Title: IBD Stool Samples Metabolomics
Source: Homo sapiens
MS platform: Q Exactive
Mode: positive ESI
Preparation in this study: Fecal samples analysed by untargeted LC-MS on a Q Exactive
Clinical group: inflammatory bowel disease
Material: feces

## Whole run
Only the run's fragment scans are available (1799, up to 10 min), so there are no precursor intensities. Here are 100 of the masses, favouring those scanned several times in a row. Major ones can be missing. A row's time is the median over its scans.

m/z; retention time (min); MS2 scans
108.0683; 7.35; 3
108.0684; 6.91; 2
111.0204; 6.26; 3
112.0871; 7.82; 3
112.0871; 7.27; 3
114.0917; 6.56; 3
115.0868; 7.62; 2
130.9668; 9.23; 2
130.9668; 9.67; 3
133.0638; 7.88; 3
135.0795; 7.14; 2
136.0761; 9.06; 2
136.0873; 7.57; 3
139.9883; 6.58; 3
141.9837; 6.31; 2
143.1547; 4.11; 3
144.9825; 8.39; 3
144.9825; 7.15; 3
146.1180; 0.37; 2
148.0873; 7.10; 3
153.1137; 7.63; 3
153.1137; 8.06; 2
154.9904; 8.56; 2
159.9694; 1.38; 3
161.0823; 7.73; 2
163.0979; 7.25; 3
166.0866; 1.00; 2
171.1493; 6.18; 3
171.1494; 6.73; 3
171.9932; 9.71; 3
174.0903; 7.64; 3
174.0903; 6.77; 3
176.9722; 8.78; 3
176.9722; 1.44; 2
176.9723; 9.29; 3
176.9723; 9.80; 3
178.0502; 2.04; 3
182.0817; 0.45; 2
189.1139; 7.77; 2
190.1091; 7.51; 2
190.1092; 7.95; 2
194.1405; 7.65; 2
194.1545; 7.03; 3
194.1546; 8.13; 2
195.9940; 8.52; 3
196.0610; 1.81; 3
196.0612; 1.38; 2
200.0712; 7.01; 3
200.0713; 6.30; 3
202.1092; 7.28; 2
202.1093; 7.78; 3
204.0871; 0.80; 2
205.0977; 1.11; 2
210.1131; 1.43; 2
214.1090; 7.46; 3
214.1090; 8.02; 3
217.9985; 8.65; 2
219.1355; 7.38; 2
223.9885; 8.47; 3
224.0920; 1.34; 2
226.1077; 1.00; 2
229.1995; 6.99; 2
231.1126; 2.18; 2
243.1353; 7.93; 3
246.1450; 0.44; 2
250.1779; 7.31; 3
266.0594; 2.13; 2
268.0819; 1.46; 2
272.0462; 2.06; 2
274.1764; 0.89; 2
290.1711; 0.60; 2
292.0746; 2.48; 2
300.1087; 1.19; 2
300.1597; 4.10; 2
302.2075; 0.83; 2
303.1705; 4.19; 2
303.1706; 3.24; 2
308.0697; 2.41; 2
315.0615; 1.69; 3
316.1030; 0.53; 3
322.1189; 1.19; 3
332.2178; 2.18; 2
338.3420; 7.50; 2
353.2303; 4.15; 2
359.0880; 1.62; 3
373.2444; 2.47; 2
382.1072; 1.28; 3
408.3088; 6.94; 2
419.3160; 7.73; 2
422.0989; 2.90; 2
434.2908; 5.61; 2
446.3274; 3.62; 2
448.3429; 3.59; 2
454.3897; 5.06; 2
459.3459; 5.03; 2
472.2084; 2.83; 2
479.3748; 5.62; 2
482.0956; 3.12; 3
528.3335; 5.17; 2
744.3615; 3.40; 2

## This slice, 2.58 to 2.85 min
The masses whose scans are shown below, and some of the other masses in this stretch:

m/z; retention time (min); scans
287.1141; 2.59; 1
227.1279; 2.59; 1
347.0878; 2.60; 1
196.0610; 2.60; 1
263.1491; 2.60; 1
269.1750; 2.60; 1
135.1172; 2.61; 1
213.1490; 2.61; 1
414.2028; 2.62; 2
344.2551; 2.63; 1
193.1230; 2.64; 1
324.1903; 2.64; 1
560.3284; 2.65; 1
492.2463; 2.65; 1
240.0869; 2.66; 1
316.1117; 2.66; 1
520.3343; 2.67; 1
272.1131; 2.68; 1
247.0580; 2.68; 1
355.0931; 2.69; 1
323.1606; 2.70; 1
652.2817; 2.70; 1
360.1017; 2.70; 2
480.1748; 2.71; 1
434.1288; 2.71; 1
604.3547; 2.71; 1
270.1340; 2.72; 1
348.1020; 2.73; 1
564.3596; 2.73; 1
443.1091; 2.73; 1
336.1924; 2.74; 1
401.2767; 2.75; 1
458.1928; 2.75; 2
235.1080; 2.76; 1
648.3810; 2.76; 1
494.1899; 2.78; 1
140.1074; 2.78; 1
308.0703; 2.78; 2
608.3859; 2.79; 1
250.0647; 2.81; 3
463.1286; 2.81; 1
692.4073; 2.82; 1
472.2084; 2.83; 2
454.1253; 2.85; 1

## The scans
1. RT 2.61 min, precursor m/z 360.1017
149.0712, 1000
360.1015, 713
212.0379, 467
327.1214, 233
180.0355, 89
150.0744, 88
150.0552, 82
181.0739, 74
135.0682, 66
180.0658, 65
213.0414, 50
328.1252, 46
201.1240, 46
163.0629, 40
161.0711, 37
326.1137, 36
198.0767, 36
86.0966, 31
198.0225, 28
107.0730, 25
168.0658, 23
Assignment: Omeprazole sulfide 5-carboxylic acid, C17H17N3O4S, [M+H]+, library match (level 2). SMILES COc1ccc2[nH]c(SCc3ncc(C(=O)O)c(OC)c3C)nc2c1.
Peak assignments:
  360.1015: C17H18N3O4S+ (precursor)
  327.1214: C17H17N3O4+•
  326.1137: C17H16N3O4+ (H2S lost)
  212.0379: C9H10NO3S+
  180.0658: C9H10NO3+
  161.0711: C9H9N2O+
  150.0552: C8H8NO2+
  149.0712: C8H9N2O+

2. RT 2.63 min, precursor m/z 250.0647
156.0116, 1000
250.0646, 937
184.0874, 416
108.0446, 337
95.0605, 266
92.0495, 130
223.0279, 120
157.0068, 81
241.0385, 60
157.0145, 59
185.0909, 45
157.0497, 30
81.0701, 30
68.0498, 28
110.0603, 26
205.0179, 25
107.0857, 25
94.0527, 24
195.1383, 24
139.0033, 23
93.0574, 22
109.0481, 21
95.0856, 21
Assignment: [M+H]+ of C11H11N3O2S. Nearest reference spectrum Sulfapyridine, N(c1ccccn1)S(=O)(=O)c1ccc(N)cc1; the fit is partial, so an isomer is as likely.
Peak assignments:
  250.0646: C11H12N3O2S+ (precursor)
  184.0874: C11H10N3+ (H2O2S lost)
  157.0068: C5H5N2O2S+ (C6H7N lost)
  156.0116: C6H6NO2S+ (C5H6N2 lost)
  108.0446: C6H6NO+
  95.0605: C5H7N2+
  92.0495: C6H6N+

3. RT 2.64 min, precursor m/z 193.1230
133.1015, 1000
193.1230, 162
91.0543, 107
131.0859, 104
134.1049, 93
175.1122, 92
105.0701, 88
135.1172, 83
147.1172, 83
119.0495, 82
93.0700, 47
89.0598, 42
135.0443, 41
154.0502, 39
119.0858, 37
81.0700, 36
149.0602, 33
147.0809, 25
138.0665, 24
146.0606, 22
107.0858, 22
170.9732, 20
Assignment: The ion is C12H17O2+. Confidence 1.00.
Peak assignments:
  193.1230: C12H17O2+ (precursor)
  175.1122: C12H15O+ (H2O lost)
  147.1172: C11H15+ (CH2O2 lost)
  135.1172: C10H15+ (C2H2O2 lost)
  135.0443: C8H7O2+ (C4H10 lost)
  133.1015: C10H13+ (C2H4O2 lost)
  131.0859: C10H11+ (C2H6O2 lost)
  119.0495: C8H7O+ (C4H10O lost)
  105.0701: C8H9+ (C4H8O2 lost)
  93.0700: C7H9+
  91.0543: C7H7+

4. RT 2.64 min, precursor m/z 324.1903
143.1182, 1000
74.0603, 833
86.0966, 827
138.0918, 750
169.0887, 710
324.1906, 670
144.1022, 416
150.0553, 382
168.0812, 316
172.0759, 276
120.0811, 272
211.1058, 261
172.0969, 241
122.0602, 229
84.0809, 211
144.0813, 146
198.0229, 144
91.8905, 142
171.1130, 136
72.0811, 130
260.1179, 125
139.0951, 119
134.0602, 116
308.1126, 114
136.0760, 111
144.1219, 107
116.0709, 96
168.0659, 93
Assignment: Small ions: 172.0969 C8H14NO3+, 171.1130 C8H15N2O2+, 168.0659 C8H10NO3+, 144.1022 C7H14NO2+, 143.1182 C7H15N2O+, 138.0918 C8H12NO+, 136.0760 C8H10NO+, 122.0602 C7H8NO+, 120.0811 C8H10N+, 116.0709 C5H10NO2+, 86.0966 C5H12N+, 84.0809 C5H10N+, 74.0603 C3H8NO+, 72.0811 C4H10N+. Commonly read as 120.0811 (phenylalanine immonium), 86.0966 (leucine or isoleucine immonium), 84.0809 (lysine or pipecolate immonium), though other structures fit.

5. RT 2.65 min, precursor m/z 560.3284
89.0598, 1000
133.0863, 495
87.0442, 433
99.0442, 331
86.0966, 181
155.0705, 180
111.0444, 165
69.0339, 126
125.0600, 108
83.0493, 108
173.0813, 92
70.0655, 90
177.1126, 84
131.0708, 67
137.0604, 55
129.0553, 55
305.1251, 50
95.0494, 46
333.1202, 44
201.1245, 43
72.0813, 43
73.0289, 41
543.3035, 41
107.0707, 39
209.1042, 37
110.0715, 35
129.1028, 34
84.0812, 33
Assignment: Ion C24H50NO13+, likely [M+NH4]+ of C24H46O13; structure open. Confidence 0.97.
Peak assignments:
  543.3035: C24H47O13+ (NH3 lost)
  177.1126: C8H17O4+
  173.0813: C8H13O4+
  155.0705: C8H11O3+
  137.0604: C8H9O2+
  133.0863: C6H13O3+
  131.0708: C6H11O3+
  129.0553: C6H9O3+
  125.0600: C7H9O2+
  111.0444: C6H7O2+
  99.0442: C5H7O2+
  95.0494: C6H7O+
  89.0598: C4H9O2+
  87.0442: C4H7O2+
  83.0493: C5H7O+
  73.0289: C3H5O2+
  69.0339: C4H5O+

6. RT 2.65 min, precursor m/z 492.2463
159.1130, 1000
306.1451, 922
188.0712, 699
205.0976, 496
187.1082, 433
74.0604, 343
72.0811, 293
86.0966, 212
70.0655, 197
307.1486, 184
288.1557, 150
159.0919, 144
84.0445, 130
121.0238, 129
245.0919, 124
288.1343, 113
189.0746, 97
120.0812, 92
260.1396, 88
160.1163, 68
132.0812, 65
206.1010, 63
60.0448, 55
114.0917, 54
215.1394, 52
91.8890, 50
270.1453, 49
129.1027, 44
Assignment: Ion C23H34N5O7+, likely [M+H]+ of C23H33N5O7; structure open. Confidence 0.99.
Candidates for C23H33N5O7 [M+H]+, with the chance of each:
  CC(C)C(NC(=O)C(N)CO)C(=O)NC(C(=O)NC(Cc1c[nH]c2ccccc12)C(=O)O)C(C)O (in silico): 0.21
  not listed: 0.79
Peak assignments:
  306.1451: C15H20N3O4+
  288.1557: C12H22N3O5+
  288.1343: C15H18N3O3+
  270.1453: C12H20N3O4+
  260.1396: C14H18N3O2+
  245.0919: C13H13N2O3+
  215.1394: C10H19N2O3+
  205.0976: C11H13N2O2+
  188.0712: C11H10NO2+
  187.1082: C8H15N2O3+
  159.1130: C7H15N2O2+
  159.0919: C10H11N2+
  132.0812: C9H10N+
  129.1027: C6H13N2O+
  121.0238: C2H5N2O4+
  120.0812: C8H10N+
  114.0917: C6H12NO+
  86.0966: C5H12N+
  84.0445: C4H6NO+
  74.0604: C3H8NO+
  72.0811: C4H10N+
  70.0655: C4H8N+
  60.0448: C2H6NO+

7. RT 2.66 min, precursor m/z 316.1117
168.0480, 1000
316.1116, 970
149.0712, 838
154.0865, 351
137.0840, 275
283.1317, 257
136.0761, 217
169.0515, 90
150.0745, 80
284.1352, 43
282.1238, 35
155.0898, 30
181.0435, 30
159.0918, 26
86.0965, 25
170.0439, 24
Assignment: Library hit: Omeprazole 4-desmethylthioether; C16H17N3O2S; [M+H]+; COc1ccc2[nH]c(SCc3[nH]cc(C)c(=O)c3C)nc2c1. A positional isomer or stereoisomer could give the same spectrum.
Peak assignments:
  316.1116: C16H18N3O2S+ (precursor)
  283.1317: C16H17N3O2+•
  282.1238: C16H16N3O2+ (H2S lost)
  181.0435: C8H9N2OS+
  168.0480: C8H10NOS+
  149.0712: C8H9N2O+
  137.0840: C8H11NO+•
  136.0761: C8H10NO+

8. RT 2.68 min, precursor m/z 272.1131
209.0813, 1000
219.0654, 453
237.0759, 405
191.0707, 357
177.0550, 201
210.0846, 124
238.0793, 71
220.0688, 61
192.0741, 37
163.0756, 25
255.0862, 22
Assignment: The ion is C12H18NO6+. Confidence 1.00. Class: Phenylpropanoic acids.
Peak assignments:
  237.0759: C12H13O5+ (H2O + NH3 lost)
  219.0654: C12H11O4+ (2 H2O + NH3 lost)
  209.0813: C11H13O4+ (CH5NO2 lost)
  191.0707: C11H11O3+
  177.0550: C10H9O3+

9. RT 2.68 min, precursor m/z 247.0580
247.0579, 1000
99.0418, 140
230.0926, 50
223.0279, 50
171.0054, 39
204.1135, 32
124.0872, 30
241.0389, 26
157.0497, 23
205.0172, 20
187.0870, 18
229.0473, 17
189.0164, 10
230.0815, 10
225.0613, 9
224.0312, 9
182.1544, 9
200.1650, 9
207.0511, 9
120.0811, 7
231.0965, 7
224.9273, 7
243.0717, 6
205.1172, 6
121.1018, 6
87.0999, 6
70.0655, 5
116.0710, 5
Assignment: Best ion formula, uncertain: C11H12NaO5+.

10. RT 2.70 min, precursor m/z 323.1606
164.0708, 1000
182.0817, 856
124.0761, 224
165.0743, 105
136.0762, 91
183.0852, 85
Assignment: Best ion formula, uncertain: C16H23N2O5+. Confidence 0.51.
Peak assignments:
  182.0817: C9H12NO3+
  164.0708: C9H10NO2+
  136.0762: C8H10NO+
  124.0761: C7H10NO+

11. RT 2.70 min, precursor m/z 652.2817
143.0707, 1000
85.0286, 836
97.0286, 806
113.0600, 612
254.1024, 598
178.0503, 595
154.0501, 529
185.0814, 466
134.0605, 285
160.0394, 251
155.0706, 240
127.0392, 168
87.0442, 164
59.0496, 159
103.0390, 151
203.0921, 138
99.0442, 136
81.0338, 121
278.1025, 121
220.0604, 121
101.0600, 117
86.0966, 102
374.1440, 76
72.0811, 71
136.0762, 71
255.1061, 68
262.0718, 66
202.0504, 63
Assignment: Best ion formula, uncertain: C28H46NO16+. Confidence 0.83.
Peak assignments:
  278.1025: C14H16NO5+
  262.0718: C13H12NO5+
  254.1024: C12H16NO5+
  220.0604: C11H10NO4+
  203.0921: C9H15O5+
  202.0504: C11H8NO3+
  185.0814: C9H13O4+
  178.0503: C9H8NO3+
  160.0394: C9H6NO2+
  155.0706: C8H11O3+
  154.0501: C7H8NO3+
  143.0707: C7H11O3+
  127.0392: C6H7O3+
  113.0600: C6H9O2+
  103.0390: C4H7O3+
  101.0600: C5H9O2+
  99.0442: C5H7O2+
  97.0286: C5H5O2+
  87.0442: C4H7O2+
  85.0286: C4H5O2+
  81.0338: C5H5O+
  59.0496: C3H7O+

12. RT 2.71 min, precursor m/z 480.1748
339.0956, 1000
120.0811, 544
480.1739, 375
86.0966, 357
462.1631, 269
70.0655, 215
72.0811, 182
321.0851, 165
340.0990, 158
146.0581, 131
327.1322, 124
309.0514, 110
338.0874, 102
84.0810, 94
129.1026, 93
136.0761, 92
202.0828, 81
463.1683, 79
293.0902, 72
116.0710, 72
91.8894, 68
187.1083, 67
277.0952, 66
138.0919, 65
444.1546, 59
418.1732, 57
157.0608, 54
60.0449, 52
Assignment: Best ion formula, uncertain: C23H27N3NaO7+. This ion alone may not settle the call. Confidence 0.77.
Peak assignments:
  480.1739: C23H27N3NaO7+ (precursor)
  462.1631: C23H25N3NaO6+ (H2O lost)
  418.1732: C22H25N3NaO4+ (CH2O3 lost)
  339.0956: C16H16N2NaO5+
  338.0874: C16H15N2NaO5+•
  327.1322: C16H20N2NaO4+
  321.0851: C16H14N2NaO4+
  309.0514: C16H9N2O5+
  293.0902: C15H14N2NaO3+
  277.0952: C15H14N2NaO2+
  202.0828: C7H12N3O4+
  187.1083: C8H15N2O3+
  157.0608: C6H9N2O3+
  146.0581: C7H9NNaO+
  138.0919: C8H12NO+
  136.0761: C8H10NO+
  129.1026: C6H13N2O+
  120.0811: C8H10N+
  116.0710: C5H10NO2+
  86.0966: C5H12N+
  84.0810: C5H10N+
  72.0811: C4H10N+
  70.0655: C4H8N+
  60.0449: C2H6NO+

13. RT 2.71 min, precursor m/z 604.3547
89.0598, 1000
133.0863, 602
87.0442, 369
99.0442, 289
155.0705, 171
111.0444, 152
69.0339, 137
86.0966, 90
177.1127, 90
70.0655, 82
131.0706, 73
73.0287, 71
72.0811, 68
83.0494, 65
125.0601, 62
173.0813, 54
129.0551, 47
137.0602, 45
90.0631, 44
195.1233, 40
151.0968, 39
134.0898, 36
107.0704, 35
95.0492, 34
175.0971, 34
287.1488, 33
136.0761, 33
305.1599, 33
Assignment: Ion C26H54NO14+, likely [M+NH4]+ of C26H50O14; structure open. Confidence 0.94.
Peak assignments:
  177.1127: C8H17O4+
  173.0813: C8H13O4+
  155.0705: C8H11O3+
  137.0602: C8H9O2+
  133.0863: C6H13O3+
  131.0706: C6H11O3+
  129.0551: C6H9O3+
  125.0601: C7H9O2+
  111.0444: C6H7O2+
  99.0442: C5H7O2+
  89.0598: C4H9O2+
  87.0442: C4H7O2+
  83.0494: C5H7O+
  73.0287: C3H5O2+
  69.0339: C4H5O+

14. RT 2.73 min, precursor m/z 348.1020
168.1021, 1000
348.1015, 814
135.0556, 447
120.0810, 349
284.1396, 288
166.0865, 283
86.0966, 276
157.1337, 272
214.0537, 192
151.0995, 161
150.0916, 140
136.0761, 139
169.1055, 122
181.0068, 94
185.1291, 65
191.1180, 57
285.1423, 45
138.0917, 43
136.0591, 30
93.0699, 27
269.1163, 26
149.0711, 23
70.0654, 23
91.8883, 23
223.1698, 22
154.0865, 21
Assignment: Tentatively COc1c(C)cnc(CS(=O)(=O)c2nc3ccc(O)cc3[nH]2)c1C (C16H17N3O4S, [M+H]+). Confidence 0.55. Class: Benzimidazoles.
Candidates for C16H17N3O4S [M+H]+, with the chance of each:
  COc1c(C)cnc(CS(=O)(=O)c2nc3ccc(O)cc3[nH]2)c1C: 0.55
  not listed: 0.45
Peak assignments:
  348.1015: C16H18N3O4S+ (precursor)
  284.1396: C16H18N3O2+ (O2S lost)
  214.0537: C9H12NO3S+
  191.1180: C11H15N2O+
  181.0068: C7H5N2O2S+
  168.1021: C9H14NO2+
  166.0865: C9H12NO2+
  151.0995: C9H13NO+•
  150.0916: C9H12NO+
  138.0917: C8H12NO+
  136.0761: C8H10NO+
  135.0556: C7H7N2O+
  120.0810: C8H10N+
  86.0966: C5H12N+

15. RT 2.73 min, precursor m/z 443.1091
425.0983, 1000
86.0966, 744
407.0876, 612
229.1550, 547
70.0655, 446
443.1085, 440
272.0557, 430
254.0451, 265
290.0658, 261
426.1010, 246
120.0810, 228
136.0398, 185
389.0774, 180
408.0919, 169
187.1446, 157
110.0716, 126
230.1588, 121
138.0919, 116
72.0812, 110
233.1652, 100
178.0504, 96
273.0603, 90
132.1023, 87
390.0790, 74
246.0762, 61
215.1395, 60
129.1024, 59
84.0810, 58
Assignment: Losses from the precursor: H2O to 425.0983, 2 H2O to 407.0876, 3 H2O to 389.0774. Small ions: 138.0919 C8H12NO+, 132.1023 C6H14NO2+, 129.1024 C6H13N2O+, 120.0810 C8H10N+, 110.0716 C5H8N3+, 86.0966 C5H12N+, 84.0810 C5H10N+, 72.0812 C4H10N+, 70.0655 C4H8N+. Commonly read as 120.0810 (phenylalanine immonium), 86.0966 (leucine or isoleucine immonium), 70.0655 (proline immonium), though other structures fit.

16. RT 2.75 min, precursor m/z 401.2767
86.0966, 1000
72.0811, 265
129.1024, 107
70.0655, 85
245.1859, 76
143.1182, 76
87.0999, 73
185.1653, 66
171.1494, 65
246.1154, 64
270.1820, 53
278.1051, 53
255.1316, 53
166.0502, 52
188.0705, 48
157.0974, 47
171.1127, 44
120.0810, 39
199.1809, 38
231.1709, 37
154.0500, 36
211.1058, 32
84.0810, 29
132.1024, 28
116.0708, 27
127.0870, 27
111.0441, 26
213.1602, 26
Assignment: Ion C19H37N4O5+, likely [M+H]+ of C19H36N4O5; structure open. Confidence 0.96. Class: Polypeptides.
Peak assignments:
  270.1820: C13H24N3O3+
  245.1859: C12H25N2O3+
  188.0705: C11H10NO2+
  185.1653: C10H21N2O+
  171.1494: C9H19N2O+
  171.1127: C8H15N2O2+
  166.0502: C8H8NO3+
  157.0974: C7H13N2O2+
  143.1182: C7H15N2O+
  129.1024: C6H13N2O+
  86.0966: C5H12N+
  72.0811: C4H10N+
  70.0655: C4H8N+

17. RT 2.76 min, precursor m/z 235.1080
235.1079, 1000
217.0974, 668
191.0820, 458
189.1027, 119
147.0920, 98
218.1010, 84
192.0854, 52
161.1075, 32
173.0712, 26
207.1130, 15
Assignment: The ion is C12H15N2O3+. Confidence 1.00.
Peak assignments:
  235.1079: C12H15N2O3+ (precursor)
  217.0974: C12H13N2O2+ (H2O lost)
  191.0820: C10H11N2O2+ (C2H4O lost)
  189.1027: C11H13N2O+ (CH2O2 lost)
  161.1075: C10H13N2+ (C2H2O3 lost)
  147.0920: C9H11N2+ (C3H4O3 lost)

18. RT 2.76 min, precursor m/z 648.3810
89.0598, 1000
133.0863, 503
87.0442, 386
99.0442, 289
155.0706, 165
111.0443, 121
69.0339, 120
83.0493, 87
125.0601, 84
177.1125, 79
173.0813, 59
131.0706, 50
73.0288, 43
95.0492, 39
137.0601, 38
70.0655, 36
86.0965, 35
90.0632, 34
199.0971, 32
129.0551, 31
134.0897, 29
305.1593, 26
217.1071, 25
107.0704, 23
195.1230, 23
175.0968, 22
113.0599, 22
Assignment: Ion C28H58NO15+, likely [M+NH4]+ of C28H54O15; structure open. Confidence 0.95.
Candidates for C28H54O15 [M+NH4]+, with the chance of each:
  OCCOCCOCCOCCOCCOCCOC1COC2C(OCCOCCOCCOCCOCCO)COC12 (in silico): 0.14
  not listed: 0.86
Peak assignments:
  177.1125: C8H17O4+
  173.0813: C8H13O4+
  155.0706: C8H11O3+
  133.0863: C6H13O3+
  131.0706: C6H11O3+
  125.0601: C7H9O2+
  111.0443: C6H7O2+
  99.0442: C5H7O2+
  89.0598: C4H9O2+
  87.0442: C4H7O2+
  83.0493: C5H7O+
  73.0288: C3H5O2+
  69.0339: C4H5O+

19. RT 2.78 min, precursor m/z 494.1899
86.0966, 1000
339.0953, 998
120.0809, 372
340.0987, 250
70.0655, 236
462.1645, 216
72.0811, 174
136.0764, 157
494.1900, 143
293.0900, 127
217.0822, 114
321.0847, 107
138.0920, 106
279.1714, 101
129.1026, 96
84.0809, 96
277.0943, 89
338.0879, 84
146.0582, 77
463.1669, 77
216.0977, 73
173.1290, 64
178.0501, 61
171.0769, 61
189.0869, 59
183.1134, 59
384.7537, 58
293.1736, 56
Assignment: Losses from the precursor: CH4O to 462.1645. Small ions: 173.1290 C8H17N2O2+, 171.0769 C7H11N2O3+, 138.0920 C8H12NO+, 136.0764 C8H10NO+, 129.1026 C6H13N2O+, 120.0809 C8H10N+, 86.0966 C5H12N+, 84.0809 C5H10N+, 72.0811 C4H10N+, 70.0655 C4H8N+. Commonly read as 136.0764 (tyrosine immonium), 120.0809 (phenylalanine immonium), 86.0966 (leucine or isoleucine immonium), though other structures fit. Ranked ion formulas (unconfirmed): C24H29N3NaO7+, score 0.13.

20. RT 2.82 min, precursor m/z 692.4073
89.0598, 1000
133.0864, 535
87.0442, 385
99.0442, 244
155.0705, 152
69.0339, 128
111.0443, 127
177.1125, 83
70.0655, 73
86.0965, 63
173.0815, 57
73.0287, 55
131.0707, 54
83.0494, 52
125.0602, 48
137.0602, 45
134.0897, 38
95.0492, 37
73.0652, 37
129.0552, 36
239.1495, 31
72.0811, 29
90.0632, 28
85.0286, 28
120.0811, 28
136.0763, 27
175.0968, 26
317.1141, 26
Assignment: Ion C30H62NO16+, likely [M+NH4]+ of C30H58O16; structure open. Confidence 0.95.
Peak assignments:
  177.1125: C8H17O4+
  173.0815: C8H13O4+
  155.0705: C8H11O3+
  137.0602: C8H9O2+
  133.0864: C6H13O3+
  131.0707: C6H11O3+
  125.0602: C7H9O2+
  111.0443: C6H7O2+
  99.0442: C5H7O2+
  89.0598: C4H9O2+
  87.0442: C4H7O2+
  83.0494: C5H7O+
  73.0287: C3H5O2+
  69.0339: C4H5O+

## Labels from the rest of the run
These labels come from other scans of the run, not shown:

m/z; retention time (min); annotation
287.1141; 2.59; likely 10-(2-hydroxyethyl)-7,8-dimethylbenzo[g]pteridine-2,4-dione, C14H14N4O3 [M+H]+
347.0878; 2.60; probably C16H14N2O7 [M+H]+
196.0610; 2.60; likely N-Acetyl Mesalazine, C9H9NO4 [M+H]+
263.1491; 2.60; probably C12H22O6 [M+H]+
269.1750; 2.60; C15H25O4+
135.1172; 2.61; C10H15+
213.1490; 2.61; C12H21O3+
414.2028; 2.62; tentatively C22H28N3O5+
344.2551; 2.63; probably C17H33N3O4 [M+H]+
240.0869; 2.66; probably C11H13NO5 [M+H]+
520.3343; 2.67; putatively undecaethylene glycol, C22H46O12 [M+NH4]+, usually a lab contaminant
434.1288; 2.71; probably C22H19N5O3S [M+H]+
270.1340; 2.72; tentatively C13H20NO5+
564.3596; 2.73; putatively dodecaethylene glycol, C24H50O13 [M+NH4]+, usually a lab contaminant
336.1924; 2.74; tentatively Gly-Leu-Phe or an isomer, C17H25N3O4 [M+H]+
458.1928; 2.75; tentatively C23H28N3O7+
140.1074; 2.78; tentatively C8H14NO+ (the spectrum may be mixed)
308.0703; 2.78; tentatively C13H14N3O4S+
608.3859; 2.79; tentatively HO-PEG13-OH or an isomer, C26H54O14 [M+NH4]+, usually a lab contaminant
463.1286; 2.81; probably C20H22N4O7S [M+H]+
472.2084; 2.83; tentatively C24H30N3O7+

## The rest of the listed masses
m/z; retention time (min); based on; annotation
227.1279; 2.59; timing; probably [M+H-2H2O]+ of the molecule that gives 263.1491 (C12H22O6)
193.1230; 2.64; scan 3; C12H17O2+
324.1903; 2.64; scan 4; unassigned
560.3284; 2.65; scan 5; probably C24H46O13 [M+NH4]+, in a PEG-type series, so probably a contaminant
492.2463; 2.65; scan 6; probably C23H33N5O7 [M+H]+
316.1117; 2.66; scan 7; putatively Omeprazole 4-desmethylthioether, C16H17N3O2S [M+H]+
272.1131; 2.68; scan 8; C12H18NO6+
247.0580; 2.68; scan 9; tentatively C11H12NaO5+
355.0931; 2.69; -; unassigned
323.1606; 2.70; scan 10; tentatively C16H23N2O5+
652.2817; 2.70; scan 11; tentatively C28H46NO16+
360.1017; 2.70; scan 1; putatively Omeprazole sulfide 5-carboxylic acid, C17H17N3O4S [M+H]+
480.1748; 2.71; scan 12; tentatively C23H27N3NaO7+
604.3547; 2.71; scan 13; probably C26H50O14 [M+NH4]+, in a PEG-type series, so probably a contaminant
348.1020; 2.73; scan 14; tentatively COc1c(C)cnc(CS(=O)(=O)c2nc3ccc(O)cc3[nH]2)c1C, C16H17N3O4S [M+H]+
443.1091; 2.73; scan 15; unassigned
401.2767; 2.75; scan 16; probably C19H36N4O5 [M+H]+
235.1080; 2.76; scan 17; C12H15N2O3+
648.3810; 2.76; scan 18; probably C28H54O15 [M+NH4]+, in a PEG-type series, so probably a contaminant
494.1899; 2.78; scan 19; unassigned
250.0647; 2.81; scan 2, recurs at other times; tentatively Sulfapyridine or an isomer, C11H11N3O2S [M+H]+, often an added standard (perhaps background, or a peak's tail)
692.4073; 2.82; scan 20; probably C30H58O16 [M+NH4]+, in a PEG-type series, so probably a contaminant
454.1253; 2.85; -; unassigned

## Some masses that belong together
- At 2.60 min, 2 masses probably come from one molecule, C12H22O6: 263.1491 [M+H]+ and 227.1279 [M+H-2H2O]+.